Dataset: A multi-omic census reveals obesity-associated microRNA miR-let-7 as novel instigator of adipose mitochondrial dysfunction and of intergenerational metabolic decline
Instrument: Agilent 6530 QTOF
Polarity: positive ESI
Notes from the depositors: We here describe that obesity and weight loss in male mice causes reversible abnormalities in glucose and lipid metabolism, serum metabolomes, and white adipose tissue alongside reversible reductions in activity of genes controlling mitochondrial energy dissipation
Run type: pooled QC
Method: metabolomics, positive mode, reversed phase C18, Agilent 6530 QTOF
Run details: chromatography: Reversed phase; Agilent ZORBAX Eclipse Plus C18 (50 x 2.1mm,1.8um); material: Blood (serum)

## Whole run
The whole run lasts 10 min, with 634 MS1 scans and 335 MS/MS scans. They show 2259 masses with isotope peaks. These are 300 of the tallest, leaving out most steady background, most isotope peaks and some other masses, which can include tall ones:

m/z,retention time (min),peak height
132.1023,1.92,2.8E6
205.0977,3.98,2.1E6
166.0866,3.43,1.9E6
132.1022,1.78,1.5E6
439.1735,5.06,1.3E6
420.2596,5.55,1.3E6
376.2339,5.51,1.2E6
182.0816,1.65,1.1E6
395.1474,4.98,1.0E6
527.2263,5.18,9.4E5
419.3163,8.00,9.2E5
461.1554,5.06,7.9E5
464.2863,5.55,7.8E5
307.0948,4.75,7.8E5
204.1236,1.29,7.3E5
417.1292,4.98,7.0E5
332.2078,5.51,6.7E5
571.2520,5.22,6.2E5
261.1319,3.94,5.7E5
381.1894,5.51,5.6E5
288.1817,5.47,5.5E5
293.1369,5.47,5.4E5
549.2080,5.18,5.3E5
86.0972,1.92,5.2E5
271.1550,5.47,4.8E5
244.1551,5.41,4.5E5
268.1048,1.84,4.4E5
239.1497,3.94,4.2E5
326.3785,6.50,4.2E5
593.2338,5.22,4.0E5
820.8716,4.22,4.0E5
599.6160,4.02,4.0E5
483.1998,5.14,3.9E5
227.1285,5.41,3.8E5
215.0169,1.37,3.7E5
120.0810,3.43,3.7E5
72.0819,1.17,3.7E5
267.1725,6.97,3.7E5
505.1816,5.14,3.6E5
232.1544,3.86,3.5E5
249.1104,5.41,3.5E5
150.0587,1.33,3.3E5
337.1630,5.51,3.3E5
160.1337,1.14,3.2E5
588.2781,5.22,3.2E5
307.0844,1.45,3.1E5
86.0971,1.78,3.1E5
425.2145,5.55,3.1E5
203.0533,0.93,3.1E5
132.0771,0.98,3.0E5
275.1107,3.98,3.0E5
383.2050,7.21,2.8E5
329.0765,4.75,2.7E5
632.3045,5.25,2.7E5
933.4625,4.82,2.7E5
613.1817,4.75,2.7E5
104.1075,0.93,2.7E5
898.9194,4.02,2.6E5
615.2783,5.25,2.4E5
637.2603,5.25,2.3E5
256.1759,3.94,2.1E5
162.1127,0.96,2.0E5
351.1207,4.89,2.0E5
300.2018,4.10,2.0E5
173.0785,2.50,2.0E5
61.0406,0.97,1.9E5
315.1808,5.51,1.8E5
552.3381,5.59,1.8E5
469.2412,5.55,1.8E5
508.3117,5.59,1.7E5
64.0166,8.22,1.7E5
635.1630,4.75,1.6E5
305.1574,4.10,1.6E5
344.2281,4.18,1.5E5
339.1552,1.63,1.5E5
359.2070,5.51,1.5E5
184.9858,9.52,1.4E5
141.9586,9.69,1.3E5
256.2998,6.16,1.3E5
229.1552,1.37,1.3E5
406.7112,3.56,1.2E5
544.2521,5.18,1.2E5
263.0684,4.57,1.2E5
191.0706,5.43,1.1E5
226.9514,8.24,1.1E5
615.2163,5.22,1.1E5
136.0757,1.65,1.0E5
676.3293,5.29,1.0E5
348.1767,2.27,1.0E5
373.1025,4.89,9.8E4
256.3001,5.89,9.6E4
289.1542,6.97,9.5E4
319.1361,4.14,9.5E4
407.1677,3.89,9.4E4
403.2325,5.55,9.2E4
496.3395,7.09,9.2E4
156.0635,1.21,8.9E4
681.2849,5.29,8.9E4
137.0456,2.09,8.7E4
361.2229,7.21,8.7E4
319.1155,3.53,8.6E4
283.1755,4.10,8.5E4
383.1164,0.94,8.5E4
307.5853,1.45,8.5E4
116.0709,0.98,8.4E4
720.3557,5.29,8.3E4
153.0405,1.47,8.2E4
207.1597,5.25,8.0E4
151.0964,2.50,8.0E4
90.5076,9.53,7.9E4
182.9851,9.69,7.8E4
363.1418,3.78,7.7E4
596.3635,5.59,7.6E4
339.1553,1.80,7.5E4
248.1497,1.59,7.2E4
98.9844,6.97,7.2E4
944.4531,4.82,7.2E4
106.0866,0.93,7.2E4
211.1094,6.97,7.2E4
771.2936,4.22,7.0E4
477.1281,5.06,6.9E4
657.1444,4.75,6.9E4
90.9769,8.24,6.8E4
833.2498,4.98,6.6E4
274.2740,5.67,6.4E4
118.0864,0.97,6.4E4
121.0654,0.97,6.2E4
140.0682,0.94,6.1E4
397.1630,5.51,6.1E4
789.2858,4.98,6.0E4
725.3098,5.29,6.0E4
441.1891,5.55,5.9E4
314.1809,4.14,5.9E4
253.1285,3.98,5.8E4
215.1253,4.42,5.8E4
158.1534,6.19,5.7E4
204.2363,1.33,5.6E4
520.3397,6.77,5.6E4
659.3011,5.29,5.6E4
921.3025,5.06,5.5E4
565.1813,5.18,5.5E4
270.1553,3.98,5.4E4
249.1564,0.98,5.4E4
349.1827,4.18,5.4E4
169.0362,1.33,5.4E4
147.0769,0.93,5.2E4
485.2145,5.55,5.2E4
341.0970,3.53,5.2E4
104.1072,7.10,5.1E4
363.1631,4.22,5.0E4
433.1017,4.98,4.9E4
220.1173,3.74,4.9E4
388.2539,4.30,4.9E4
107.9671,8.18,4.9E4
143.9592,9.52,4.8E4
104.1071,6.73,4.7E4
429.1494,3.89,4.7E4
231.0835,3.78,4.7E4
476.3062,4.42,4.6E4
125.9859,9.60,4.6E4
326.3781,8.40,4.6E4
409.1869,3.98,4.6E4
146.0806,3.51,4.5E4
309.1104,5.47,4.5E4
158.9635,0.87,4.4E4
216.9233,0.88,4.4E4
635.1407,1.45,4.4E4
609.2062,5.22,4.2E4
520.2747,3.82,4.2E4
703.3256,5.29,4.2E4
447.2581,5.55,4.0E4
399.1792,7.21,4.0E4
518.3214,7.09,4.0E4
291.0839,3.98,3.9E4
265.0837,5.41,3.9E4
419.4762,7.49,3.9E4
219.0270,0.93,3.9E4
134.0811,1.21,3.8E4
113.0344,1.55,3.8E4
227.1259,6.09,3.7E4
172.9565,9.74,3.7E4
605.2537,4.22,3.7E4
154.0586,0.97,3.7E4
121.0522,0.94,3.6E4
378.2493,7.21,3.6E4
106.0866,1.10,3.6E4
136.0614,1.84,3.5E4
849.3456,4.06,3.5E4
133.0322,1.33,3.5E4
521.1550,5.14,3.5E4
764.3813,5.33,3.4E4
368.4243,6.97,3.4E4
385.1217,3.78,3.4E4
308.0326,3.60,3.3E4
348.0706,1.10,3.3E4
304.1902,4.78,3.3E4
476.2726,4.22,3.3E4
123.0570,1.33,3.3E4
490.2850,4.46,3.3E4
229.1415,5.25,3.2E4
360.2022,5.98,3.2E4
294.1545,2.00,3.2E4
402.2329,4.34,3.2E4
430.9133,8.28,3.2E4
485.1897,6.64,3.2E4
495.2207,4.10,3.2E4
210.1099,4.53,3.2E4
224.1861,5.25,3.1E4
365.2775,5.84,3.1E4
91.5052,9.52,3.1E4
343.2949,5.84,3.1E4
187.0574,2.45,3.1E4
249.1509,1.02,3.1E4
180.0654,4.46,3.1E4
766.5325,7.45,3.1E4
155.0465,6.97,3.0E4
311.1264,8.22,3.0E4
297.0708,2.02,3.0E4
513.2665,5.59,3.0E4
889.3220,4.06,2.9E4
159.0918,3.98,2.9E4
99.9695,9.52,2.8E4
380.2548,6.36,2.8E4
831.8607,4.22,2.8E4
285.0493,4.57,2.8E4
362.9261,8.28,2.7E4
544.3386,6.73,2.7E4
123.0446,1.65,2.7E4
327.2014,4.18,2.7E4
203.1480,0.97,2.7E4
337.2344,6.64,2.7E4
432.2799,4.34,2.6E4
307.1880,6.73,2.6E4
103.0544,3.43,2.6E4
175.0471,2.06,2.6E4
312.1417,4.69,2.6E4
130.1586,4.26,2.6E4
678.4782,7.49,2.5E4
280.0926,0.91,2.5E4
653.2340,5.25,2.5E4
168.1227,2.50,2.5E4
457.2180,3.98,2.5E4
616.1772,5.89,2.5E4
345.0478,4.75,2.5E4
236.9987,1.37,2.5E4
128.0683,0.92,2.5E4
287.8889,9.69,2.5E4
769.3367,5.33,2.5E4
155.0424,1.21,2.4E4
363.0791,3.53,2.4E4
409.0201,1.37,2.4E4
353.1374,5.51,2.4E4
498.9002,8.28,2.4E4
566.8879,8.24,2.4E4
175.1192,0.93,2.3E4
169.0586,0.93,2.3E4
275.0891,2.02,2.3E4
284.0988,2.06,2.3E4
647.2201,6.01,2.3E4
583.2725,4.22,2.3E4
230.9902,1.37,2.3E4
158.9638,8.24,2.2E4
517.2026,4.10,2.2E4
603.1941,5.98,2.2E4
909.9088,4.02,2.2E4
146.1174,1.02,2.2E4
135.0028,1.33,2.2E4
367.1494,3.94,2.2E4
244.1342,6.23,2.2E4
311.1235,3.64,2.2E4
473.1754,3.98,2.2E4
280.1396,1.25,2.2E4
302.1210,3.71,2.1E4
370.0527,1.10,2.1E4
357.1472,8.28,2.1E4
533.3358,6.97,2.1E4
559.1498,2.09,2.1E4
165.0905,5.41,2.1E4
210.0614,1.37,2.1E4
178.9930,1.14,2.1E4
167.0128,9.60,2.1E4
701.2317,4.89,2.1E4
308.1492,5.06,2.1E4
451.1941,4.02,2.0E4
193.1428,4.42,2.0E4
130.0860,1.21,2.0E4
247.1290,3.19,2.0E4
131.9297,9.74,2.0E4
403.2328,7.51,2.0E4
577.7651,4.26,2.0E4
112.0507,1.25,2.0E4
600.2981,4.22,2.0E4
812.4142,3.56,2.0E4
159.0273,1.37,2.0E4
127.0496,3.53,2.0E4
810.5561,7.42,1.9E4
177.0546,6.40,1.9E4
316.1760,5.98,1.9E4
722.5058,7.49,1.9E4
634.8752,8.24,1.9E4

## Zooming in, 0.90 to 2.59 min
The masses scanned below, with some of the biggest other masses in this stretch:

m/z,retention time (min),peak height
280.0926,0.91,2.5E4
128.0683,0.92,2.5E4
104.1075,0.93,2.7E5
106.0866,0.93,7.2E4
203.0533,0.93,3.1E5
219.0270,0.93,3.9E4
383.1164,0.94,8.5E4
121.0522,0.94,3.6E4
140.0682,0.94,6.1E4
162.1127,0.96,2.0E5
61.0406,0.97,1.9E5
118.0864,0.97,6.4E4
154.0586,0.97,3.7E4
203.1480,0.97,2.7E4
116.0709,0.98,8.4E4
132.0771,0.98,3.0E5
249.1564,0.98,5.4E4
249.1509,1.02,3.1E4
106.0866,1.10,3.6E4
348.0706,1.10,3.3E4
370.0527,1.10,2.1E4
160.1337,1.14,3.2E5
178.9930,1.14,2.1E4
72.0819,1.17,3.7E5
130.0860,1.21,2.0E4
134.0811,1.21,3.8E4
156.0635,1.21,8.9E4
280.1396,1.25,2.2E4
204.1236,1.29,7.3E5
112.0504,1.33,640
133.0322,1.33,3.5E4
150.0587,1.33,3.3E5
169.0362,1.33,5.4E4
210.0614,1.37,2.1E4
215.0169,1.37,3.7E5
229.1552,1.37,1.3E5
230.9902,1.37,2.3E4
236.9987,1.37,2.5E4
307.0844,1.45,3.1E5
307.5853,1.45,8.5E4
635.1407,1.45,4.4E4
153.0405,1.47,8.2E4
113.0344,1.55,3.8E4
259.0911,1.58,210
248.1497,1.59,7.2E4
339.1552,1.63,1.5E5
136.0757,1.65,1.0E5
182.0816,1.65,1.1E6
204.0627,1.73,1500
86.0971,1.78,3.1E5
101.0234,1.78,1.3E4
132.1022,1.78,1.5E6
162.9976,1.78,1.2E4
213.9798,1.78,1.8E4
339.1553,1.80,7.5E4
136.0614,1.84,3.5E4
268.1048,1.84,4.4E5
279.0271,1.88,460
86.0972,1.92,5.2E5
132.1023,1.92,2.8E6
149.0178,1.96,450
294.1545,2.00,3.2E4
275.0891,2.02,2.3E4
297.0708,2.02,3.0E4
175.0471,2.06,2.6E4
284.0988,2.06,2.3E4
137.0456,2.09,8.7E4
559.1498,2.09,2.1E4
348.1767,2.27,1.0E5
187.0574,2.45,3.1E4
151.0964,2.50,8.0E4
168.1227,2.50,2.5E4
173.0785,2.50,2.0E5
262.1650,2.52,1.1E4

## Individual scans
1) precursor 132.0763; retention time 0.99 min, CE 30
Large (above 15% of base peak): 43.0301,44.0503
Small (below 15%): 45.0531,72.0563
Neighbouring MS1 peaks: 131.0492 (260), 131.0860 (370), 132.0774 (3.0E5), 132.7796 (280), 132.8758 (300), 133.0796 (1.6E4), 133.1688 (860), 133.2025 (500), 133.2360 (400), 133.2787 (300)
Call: Tentatively Creatine, CN(CC(=O)O)C(=N)N (C4H9N3O2, [M+H]+). This spectrum alone may not be enough to confirm it.
Fragment ions:
- 44.0503 = C2H6N+ loss of C2H4N2O2
Ranked candidates for C4H9N3O2 [M+H]+:
- Creatine, CN(CC(=O)O)C(=N)N, p=64%
- something else, p=36%

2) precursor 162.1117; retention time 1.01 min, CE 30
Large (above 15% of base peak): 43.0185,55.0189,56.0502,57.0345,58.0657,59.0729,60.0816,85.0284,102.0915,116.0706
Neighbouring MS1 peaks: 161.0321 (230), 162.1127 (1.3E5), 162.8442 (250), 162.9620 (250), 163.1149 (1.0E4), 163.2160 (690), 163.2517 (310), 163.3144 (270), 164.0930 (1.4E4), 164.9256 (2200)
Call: The ion is C7H16NO3+. Likely class: Organonitrogen compounds.
Fragment ions:
- 116.0706 = C5H10NO2+ loss of C2H6O
- 102.0915 = C5H12NO+ loss of C2H4O2
- 85.0284 = C4H5O2+
- 60.0816 = C3H10N+
- 58.0657 = C3H8N+
- 57.0345 = C3H5O+
- 56.0502 = C3H6N+
- 55.0189 = C3H3O+
- 43.0185 = C2H3O+

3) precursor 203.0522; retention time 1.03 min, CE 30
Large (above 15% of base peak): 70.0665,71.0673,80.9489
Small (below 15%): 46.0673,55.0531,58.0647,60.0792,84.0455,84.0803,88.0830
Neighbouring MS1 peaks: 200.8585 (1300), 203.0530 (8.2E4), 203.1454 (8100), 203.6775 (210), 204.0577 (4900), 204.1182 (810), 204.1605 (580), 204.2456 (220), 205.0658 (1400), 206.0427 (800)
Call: No formula scored well. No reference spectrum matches.

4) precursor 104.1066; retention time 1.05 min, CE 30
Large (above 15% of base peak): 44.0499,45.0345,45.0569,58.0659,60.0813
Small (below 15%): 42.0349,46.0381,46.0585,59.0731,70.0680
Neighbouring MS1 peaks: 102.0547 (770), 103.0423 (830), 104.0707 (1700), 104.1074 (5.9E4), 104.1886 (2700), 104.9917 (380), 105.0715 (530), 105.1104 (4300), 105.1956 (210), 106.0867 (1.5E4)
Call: [M]+ of Choline (C5H14NO); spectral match. C(O)C[N+](C)(C)C. Compound class: Organonitrogen compounds.
Fragment ions:
- 60.0813 = C3H10N+ protonated trimethylamine
- 58.0659 = C3H8N+ dimethyliminium
- 45.0345 = C2H5O+ loss of C3H9N
- 44.0499 = C2H6N+ loss of C3H8O

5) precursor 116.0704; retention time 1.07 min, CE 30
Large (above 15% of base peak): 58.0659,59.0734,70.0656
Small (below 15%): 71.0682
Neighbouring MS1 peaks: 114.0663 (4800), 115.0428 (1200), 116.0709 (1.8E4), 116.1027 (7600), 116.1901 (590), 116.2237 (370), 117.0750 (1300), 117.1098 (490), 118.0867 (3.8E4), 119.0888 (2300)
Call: Comes out with scan 2, which has this ion among its fragments, so it may be a piece broken off in the ion source. Without that clue: Likely Proline, O=C(O)C1CCCN1 (C5H9NO2, [M+H]+). Likely class: Carboxylic acids and derivatives.
Fragment ions:
- 70.0656 = C4H8N+ pyrrolinium (proline/pyrrolidine immonium)
- 58.0659 = C3H8N+ loss of C2H2O2
Ranked candidates for C5H9NO2 [M+H]+:
- Proline, O=C(O)C1CCCN1, p=78%
- C[N+]1(C)CC1C(=O)[O-] (in silico), p=4%
- something else, p=18%

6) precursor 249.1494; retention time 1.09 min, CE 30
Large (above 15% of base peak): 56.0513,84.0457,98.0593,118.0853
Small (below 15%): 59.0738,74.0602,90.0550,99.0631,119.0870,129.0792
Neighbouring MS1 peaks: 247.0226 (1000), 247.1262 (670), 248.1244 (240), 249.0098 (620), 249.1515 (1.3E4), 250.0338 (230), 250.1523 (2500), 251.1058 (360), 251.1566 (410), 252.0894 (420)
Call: By mass alone: 74.0602 C3H8NO+. No formula scored well. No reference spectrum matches.

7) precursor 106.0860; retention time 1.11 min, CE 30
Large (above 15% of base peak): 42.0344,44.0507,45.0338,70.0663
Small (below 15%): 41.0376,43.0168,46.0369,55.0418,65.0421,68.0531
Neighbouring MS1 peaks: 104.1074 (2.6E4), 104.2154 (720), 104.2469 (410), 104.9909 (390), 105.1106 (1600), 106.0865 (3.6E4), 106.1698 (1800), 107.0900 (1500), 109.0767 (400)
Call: Putatively Diethanolamine (C4H11NO2, [M+H]+): OCCNCCO Regioisomers cannot be ruled out by MS2.
Fragment ions:
- 45.0338 = C2H5O+ loss of C2H7NO
- 42.0344 = C2H4N+
- 41.0376 = C3H5+

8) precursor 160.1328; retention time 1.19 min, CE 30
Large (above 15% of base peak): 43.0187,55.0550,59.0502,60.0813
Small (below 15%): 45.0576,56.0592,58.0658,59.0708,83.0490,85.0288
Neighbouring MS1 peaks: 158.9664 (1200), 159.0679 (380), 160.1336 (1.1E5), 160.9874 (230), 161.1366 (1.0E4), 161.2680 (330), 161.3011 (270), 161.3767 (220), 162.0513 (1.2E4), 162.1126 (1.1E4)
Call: Best ion formula, uncertain: C8H18NO2+. This spectrum alone may not be enough to confirm it.
Fragment ions:
- 85.0288 = C4H5O2+
- 83.0490 = C5H7O+
- 60.0813 = C3H10N+
- 58.0658 = C3H8N+
- 55.0550 = C4H7+
- 43.0187 = C2H3O+

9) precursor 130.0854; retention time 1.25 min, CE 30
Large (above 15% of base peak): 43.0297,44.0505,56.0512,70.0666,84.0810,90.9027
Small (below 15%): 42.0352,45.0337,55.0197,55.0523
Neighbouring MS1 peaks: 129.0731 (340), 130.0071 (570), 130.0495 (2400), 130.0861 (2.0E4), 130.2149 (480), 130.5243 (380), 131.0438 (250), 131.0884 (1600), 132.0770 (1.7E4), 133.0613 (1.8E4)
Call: Best ion formula, uncertain: C6H12NO2+. This spectrum alone may not be enough to confirm it.
Fragment ions:
- 84.0810 = C5H10N+ loss of CH2O2
- 45.0337 = C2H5O+ loss of C4H7NO
- 44.0505 = C2H6N+ loss of C4H6O2
Ranked candidates for C6H11NO2 [M+H]+:
- Pipecolic acid, O=C(O)C1CCCCN1, p=27%
- something else, p=73%

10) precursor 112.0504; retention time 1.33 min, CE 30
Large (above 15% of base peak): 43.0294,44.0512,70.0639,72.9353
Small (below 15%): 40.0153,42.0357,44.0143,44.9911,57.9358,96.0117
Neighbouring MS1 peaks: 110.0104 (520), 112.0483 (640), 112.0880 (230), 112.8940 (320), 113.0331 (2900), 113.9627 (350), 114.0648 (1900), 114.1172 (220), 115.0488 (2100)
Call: Best ion formula, uncertain: C4H6N3O+. This spectrum alone may not be enough to confirm it. Some main peaks are unassigned, so the spectrum may be mixed.

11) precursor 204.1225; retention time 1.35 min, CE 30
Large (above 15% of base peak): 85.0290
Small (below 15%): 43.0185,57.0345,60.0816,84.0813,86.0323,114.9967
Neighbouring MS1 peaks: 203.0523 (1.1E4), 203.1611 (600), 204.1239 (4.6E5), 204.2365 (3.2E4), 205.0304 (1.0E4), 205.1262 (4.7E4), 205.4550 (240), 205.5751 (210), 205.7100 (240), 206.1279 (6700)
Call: Putatively Acetylcarnitine (C9H18NO4, [M]+): CC(=O)OC(CC(=O)O)C[N+](C)(C)C Isomers are not excluded.
Fragment ions:
- 85.0290 = C4H5O2+ acylcarnitine marker
- 84.0813 = C5H10N+
- 60.0816 = C3H10N+ protonated trimethylamine
- 57.0345 = C3H5O+
- 43.0185 = C2H3O+

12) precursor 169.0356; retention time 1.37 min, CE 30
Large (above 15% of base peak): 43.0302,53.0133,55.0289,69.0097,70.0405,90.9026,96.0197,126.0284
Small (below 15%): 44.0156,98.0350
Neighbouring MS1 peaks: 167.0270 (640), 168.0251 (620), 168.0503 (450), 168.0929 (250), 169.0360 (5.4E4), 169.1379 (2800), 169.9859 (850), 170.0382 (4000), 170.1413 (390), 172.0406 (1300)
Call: Best ion formula, uncertain: C5H5N4O3+. This spectrum alone may not be enough to confirm it.
Fragment ions:
- 98.0350 = C3H4N3O+ loss of C2HNO2
- 96.0197 = C3H2N3O+ loss of C2H3NO2
- 55.0289 = C2H3N2+
- 53.0133 = C2HN2+
Ranked candidates for C5H4N4O3 [M+H]+:
- Uric acid, O=c1[nH]c(=O)c2[nH]c(O)nc2[nH]1, p=35%
- 2,4-dihydro-1H-pyrazolo[4,3-d]pyrimidine-3,5,7-trione, O=c1[nH]c(=O)c2[nH][nH]c(=O)c2[nH]1, p=3%
- something else, p=62%

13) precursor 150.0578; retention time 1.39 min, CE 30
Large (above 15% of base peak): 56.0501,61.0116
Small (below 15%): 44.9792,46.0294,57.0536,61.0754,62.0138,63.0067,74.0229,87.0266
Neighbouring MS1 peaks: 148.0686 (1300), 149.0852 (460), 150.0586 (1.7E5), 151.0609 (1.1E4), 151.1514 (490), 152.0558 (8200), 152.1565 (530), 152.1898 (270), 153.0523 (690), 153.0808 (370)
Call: C5H11NO2S, seen as [M+H]+. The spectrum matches Methionine, CSCCC(N)C(=O)O (MSI level 2). (Organic acids and derivatives / Carboxylic acids and derivatives).
Fragment ions:
- 87.0266 = C4H7S+ loss of CH5NO2
- 74.0229 = C2H4NO2+ loss of C3H8S
- 61.0116 = C2H5S+ loss of C3H7NO2
- 56.0501 = C3H6N+ loss of C2H6O2S
- 44.9792 = CHS+

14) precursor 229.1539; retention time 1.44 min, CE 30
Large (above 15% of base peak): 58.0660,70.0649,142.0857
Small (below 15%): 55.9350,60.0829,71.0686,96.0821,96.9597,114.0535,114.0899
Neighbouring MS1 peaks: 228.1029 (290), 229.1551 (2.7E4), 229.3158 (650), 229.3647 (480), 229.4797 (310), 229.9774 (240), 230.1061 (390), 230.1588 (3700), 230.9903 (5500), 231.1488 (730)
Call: Best ion formula, uncertain: C11H21N2O3+. This spectrum alone may not be enough to confirm it.
Fragment ions:
- 142.0857 = C7H12NO2+ loss of C4H9NO
- 70.0649 = C4H8N+
- 58.0660 = C3H8N+

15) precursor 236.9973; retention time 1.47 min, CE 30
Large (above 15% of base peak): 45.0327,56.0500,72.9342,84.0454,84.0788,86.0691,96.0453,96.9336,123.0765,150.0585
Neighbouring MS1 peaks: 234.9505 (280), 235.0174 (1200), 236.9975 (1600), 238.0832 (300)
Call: No formula scored well. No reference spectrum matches.

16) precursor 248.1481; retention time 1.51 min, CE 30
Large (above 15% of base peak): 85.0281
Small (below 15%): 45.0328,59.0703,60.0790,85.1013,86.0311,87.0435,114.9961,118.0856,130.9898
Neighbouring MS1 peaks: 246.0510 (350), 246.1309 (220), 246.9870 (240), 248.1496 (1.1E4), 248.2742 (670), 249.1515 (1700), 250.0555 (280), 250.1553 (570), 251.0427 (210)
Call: Best ion formula, uncertain: C11H22NO5+.
Fragment ions:
- 118.0856 = C5H12NO2+
- 87.0435 = C4H7O2+
- 85.1013 = C6H13+
- 85.0281 = C4H5O2+
- 45.0328 = C2H5O+

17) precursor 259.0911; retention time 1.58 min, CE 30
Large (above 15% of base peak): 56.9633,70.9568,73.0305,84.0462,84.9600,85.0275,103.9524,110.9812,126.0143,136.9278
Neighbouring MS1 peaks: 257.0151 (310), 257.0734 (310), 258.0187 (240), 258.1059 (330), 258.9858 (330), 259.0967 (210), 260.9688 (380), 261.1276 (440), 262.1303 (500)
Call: No formula scored well. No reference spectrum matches.

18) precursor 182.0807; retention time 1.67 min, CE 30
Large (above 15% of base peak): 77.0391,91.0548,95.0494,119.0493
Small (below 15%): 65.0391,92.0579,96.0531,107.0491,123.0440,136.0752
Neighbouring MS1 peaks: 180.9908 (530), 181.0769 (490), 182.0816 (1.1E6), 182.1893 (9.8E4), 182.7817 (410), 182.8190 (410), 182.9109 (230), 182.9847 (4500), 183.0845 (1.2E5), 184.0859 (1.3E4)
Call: [M+H]+, C9H11NO3, NC(Cc1ccc(O)cc1)C(=O)O, Tyrosine [level 2].
Fragment ions:
- 136.0752 = C8H10NO+ tyrosine immonium
- 123.0440 = C7H7O2+ loss of C2H5NO
- 119.0493 = C8H7O+ loss of CH5NO2
- 107.0491 = C7H7O+ hydroxybenzyl
- 95.0494 = C6H7O+ loss of C3H5NO2
- 91.0548 = C7H7+ benzyl/tropylium
- 77.0391 = C6H5+ phenyl
- 65.0391 = C5H5+

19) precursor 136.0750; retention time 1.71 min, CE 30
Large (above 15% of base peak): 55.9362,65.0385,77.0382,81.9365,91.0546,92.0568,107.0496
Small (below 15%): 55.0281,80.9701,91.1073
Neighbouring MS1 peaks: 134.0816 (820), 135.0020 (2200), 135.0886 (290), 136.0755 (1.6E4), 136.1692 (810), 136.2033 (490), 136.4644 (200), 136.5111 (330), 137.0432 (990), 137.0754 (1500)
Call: The ion is C8H10NO+.
Fragment ions:
- 107.0496 = C7H7O+ loss of CH3N
- 91.0546 = C7H7+ loss of CH3NO
- 77.0382 = C6H5+ loss of C2H5NO
- 65.0385 = C5H5+ loss of C3H5NO

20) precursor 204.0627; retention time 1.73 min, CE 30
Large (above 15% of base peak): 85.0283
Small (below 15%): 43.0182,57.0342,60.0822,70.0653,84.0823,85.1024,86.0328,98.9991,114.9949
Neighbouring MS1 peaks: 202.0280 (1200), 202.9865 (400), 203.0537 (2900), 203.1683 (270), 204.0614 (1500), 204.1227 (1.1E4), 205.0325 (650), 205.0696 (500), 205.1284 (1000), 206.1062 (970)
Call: Best ion formula, uncertain: C9H11NNaO3+. This ion alone may not settle the call. The spectrum may be mixed.
Fragment ions:
- 85.0283 = C4H5O2+
- 70.0653 = C4H8N+
- 57.0342 = C3H5O+
- 43.0182 = C2H3O+

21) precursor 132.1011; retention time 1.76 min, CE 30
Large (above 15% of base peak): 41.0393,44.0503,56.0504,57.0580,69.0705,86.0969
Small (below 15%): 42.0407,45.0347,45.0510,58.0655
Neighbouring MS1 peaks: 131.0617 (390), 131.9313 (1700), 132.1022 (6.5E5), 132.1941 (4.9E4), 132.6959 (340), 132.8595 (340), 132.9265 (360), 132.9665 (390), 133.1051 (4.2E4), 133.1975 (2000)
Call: C6H14NO2+; most likely C6H13NO2 as [M+H]+. No structure assigned. Likely class: Carboxylic acids and derivatives.
Fragment ions:
- 86.0969 = C5H12N+ loss of CH2O2
- 69.0705 = C5H9+ loss of CH5NO2
- 58.0655 = C3H8N+ loss of C3H6O2
- 56.0504 = C3H6N+ loss of C3H8O2
- 44.0503 = C2H6N+ loss of C4H8O2
- 41.0393 = C3H5+ loss of C3H9NO2
Ranked candidates for C6H13NO2 [M+H]+:
- Leucine, CC(C)CC(N)C(=O)O, p=39%
- Isoleucine, CCC(C)C(N)C(=O)O, p=20%
- something else, p=41%

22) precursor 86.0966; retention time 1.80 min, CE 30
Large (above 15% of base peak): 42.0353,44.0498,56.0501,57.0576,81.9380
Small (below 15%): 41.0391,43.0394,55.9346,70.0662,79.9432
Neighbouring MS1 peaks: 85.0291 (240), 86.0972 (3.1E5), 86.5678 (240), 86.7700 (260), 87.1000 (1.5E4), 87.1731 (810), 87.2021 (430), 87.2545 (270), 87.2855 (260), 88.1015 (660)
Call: Comes out with scan 21, whose fragments include this mass, so it may be a piece formed before the scan. From this scan alone: C5H12N+; most likely C5H11N as [M+H]+. No structure assigned.
Fragment ions:
- 56.0501 = C3H6N+ loss of C2H6
- 44.0498 = C2H6N+ loss of C3H6
- 41.0391 = C3H5+ loss of C2H7N

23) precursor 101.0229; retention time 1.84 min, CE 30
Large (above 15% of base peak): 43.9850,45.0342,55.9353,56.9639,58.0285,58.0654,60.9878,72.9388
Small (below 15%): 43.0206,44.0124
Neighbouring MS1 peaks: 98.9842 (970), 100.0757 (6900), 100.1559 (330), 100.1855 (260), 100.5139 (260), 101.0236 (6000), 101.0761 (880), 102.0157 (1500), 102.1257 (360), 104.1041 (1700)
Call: No formula scored well. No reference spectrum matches.

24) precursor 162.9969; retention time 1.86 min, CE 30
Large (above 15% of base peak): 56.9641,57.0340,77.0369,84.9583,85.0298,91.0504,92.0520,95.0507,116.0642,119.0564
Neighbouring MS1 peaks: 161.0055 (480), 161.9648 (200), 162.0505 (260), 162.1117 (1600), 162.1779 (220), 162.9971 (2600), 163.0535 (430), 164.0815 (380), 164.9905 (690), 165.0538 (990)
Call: No formula scored well. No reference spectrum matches.

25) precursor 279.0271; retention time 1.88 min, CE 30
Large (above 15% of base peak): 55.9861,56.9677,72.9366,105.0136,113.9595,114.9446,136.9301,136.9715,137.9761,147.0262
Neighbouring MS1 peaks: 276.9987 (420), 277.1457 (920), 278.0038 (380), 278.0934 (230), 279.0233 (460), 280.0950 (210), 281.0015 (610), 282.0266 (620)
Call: No formula scored well. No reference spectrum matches.

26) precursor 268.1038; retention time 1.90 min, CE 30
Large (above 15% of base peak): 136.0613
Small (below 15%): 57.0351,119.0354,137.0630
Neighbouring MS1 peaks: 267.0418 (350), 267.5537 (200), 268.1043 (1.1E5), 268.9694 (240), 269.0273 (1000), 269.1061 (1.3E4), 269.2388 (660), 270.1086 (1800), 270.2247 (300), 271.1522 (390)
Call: Neutral formula C10H13N5O4 ([M+H]+); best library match Adenosine, SMILES Nc1ncnc2c1ncn2C1OC(CO)C(O)C1O. (Nucleosides, nucleotides, and analogues / Purine nucleosides).
Fragment ions:
- 136.0613 = C5H6N5+ protonated adenine
- 119.0354 = C5H3N4+

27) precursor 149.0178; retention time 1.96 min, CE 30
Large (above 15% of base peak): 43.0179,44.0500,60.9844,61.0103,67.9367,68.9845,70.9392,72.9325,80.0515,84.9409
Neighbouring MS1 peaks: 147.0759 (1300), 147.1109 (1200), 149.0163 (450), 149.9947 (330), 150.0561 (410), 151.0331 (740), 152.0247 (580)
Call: No formula scored well. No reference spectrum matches.

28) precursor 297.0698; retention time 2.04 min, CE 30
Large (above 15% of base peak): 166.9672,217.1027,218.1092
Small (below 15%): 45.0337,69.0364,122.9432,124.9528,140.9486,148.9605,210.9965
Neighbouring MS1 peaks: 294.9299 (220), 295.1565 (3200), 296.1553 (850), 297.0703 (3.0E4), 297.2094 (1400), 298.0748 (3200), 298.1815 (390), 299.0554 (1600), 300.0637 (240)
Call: Best ion formula, uncertain: C8H19NaO8P+. This ion alone may not settle the call.

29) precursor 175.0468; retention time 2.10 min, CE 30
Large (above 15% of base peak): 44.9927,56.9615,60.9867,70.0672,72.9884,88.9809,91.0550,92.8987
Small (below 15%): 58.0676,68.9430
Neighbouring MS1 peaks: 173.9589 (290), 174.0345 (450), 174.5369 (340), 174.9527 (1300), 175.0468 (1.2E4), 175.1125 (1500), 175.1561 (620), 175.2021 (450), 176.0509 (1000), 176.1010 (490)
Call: No formula scored well. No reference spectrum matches.

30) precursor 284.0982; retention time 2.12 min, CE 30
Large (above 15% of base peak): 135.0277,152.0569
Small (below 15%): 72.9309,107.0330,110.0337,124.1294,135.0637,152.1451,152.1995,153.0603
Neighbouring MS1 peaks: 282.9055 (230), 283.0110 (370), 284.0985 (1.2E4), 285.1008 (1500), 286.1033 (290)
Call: C10H14N5O5+; most likely C10H13N5O5 as [M+H]+. No structure assigned. Likely class: Purine nucleosides. This scan alone may not settle the call.
Fragment ions:
- 152.0569 = C5H6N5O+
Ranked candidates for C10H13N5O5 [M+H]+:
- Guanosine, Nc1nc2c(ncn2C2OC(CO)C(O)C2O)c(=O)[nH]1, p=39%
- something else, p=61%

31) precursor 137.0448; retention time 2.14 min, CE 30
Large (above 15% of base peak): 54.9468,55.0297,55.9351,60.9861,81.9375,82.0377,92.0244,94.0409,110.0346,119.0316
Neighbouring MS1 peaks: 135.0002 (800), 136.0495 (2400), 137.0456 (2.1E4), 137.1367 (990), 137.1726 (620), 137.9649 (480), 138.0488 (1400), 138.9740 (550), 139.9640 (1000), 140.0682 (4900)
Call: The ion is C5H5N4O+. This scan alone may not settle the call. Some main peaks are unassigned, so the spectrum may be mixed.

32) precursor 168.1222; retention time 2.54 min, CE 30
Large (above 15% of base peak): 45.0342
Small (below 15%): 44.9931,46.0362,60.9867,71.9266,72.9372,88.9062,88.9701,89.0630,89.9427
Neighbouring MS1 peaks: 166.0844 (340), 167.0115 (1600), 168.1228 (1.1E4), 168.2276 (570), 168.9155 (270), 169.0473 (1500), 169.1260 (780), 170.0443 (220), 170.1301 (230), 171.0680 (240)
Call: The ion is C6H18NO4+. This ion alone may not settle the call.
Fragment ions:
- 45.0342 = C2H5O+

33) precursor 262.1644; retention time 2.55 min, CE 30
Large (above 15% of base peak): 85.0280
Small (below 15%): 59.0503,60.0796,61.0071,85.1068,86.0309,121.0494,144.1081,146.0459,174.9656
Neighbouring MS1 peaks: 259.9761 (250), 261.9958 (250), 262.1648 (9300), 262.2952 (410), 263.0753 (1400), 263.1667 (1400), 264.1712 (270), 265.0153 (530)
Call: Fragments are those of a acylcarnitine. Mass fits CAR 5:0;O, C12H23NO5, as [M+H]+.
Fragment ions:
- 121.0494 = C4H9O4+
- 85.0280 = C4H5O2+

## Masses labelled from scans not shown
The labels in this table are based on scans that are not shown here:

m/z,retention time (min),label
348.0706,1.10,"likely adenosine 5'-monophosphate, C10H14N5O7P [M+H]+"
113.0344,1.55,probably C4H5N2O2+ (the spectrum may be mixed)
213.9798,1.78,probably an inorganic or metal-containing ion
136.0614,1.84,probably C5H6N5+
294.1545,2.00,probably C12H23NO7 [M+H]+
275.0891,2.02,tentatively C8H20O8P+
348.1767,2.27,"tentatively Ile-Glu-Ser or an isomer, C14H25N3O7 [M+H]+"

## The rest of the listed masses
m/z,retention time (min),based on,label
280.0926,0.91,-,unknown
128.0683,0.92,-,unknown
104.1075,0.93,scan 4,"putatively Choline, C5H14NO [M]+"
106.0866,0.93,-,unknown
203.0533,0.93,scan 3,unknown
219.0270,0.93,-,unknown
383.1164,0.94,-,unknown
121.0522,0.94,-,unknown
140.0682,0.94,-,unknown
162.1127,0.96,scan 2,C7H16NO3+
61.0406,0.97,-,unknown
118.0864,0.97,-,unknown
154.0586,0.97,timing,probably [M+Na]+ of the molecule that gives 132.0771 (tentatively Creatine)
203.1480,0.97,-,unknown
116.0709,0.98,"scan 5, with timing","likely Proline, C5H9NO2 [M+H]+, though it may just be an in-source fragment of the molecule that gives 162.1127 (C7H16NO3+)"
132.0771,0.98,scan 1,"tentatively Creatine, C4H9N3O2 [M+H]+"
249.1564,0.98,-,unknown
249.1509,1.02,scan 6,unknown
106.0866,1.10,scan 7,"putatively Diethanolamine, C4H11NO2 [M+H]+, usually a lab contaminant"
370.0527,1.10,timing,probably [M+Na]+ of the molecule that gives 348.0706 (likely adenosine 5'-monophosphate)
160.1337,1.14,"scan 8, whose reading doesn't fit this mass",unknown
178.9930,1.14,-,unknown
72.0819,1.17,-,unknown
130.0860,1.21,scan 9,tentatively C6H12NO2+
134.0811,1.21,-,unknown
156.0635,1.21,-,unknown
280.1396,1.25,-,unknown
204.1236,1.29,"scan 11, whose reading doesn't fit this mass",unknown
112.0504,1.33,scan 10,tentatively C4H6N3O+ (the spectrum may be mixed)
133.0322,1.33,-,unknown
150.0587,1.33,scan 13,"putatively Methionine, C5H11NO2S [M+H]+"
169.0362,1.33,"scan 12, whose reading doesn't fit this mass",unknown
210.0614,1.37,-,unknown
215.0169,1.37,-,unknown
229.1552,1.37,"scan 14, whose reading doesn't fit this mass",unknown
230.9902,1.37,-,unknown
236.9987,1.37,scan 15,unknown
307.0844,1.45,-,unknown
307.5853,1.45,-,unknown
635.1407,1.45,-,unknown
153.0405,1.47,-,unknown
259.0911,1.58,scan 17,unknown
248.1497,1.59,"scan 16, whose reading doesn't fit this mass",unknown
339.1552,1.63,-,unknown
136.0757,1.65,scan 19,C8H10NO+
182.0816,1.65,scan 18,"putatively Tyrosine, C9H11NO3 [M+H]+"
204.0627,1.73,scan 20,tentatively C9H11NNaO3+ (the spectrum may be mixed)
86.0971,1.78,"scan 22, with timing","C5H12N+, probably an in-source fragment of the molecule that gives 132.1022 (C6H13NO2)"
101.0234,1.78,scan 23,unknown
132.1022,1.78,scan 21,probably C6H13NO2 [M+H]+
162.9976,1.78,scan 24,unknown
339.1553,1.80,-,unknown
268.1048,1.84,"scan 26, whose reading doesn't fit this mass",unknown
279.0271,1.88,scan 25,unknown
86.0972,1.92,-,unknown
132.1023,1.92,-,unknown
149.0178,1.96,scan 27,unknown
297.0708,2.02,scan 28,tentatively C8H19NaO8P+
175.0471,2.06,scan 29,unknown
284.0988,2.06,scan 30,probably C10H13N5O5 [M+H]+
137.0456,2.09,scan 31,probably C5H5N4O+ (the spectrum may be mixed)
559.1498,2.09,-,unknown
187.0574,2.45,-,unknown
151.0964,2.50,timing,probably [M+H]+ of the molecule that gives 168.1227 (C6H14O4)
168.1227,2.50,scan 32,"probably C6H18NO4+, which with 151.0964 and 173.0785 fits [M+NH4]+ of C6H14O4"
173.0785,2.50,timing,probably [M+Na]+ of the molecule that gives 168.1227 (C6H14O4)
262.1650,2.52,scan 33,"CAR 5:0;O, C12H23NO5 [M+H]+"

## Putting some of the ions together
- At 0.98 min, 2 masses probably come from one molecule, tentatively Creatine (C4H9N3O2): 132.0771 [M+H]+ and 154.0586 [M+Na]+.
- At 1.10 min, 2 masses probably come from one molecule, likely adenosine 5'-monophosphate (C10H14N5O7P): 348.0706 [M+H]+ and 370.0527 [M+Na]+.
- At 1.78 min, 2 masses probably come from one molecule, C6H13NO2: 132.1022 [M+H]+ and 86.0971 fragment.
- At 2.50 min, 3 masses probably come from one molecule, C6H14O4: 168.1227 [M+NH4]+, 151.0964 [M+H]+ and 173.0785 [M+Na]+.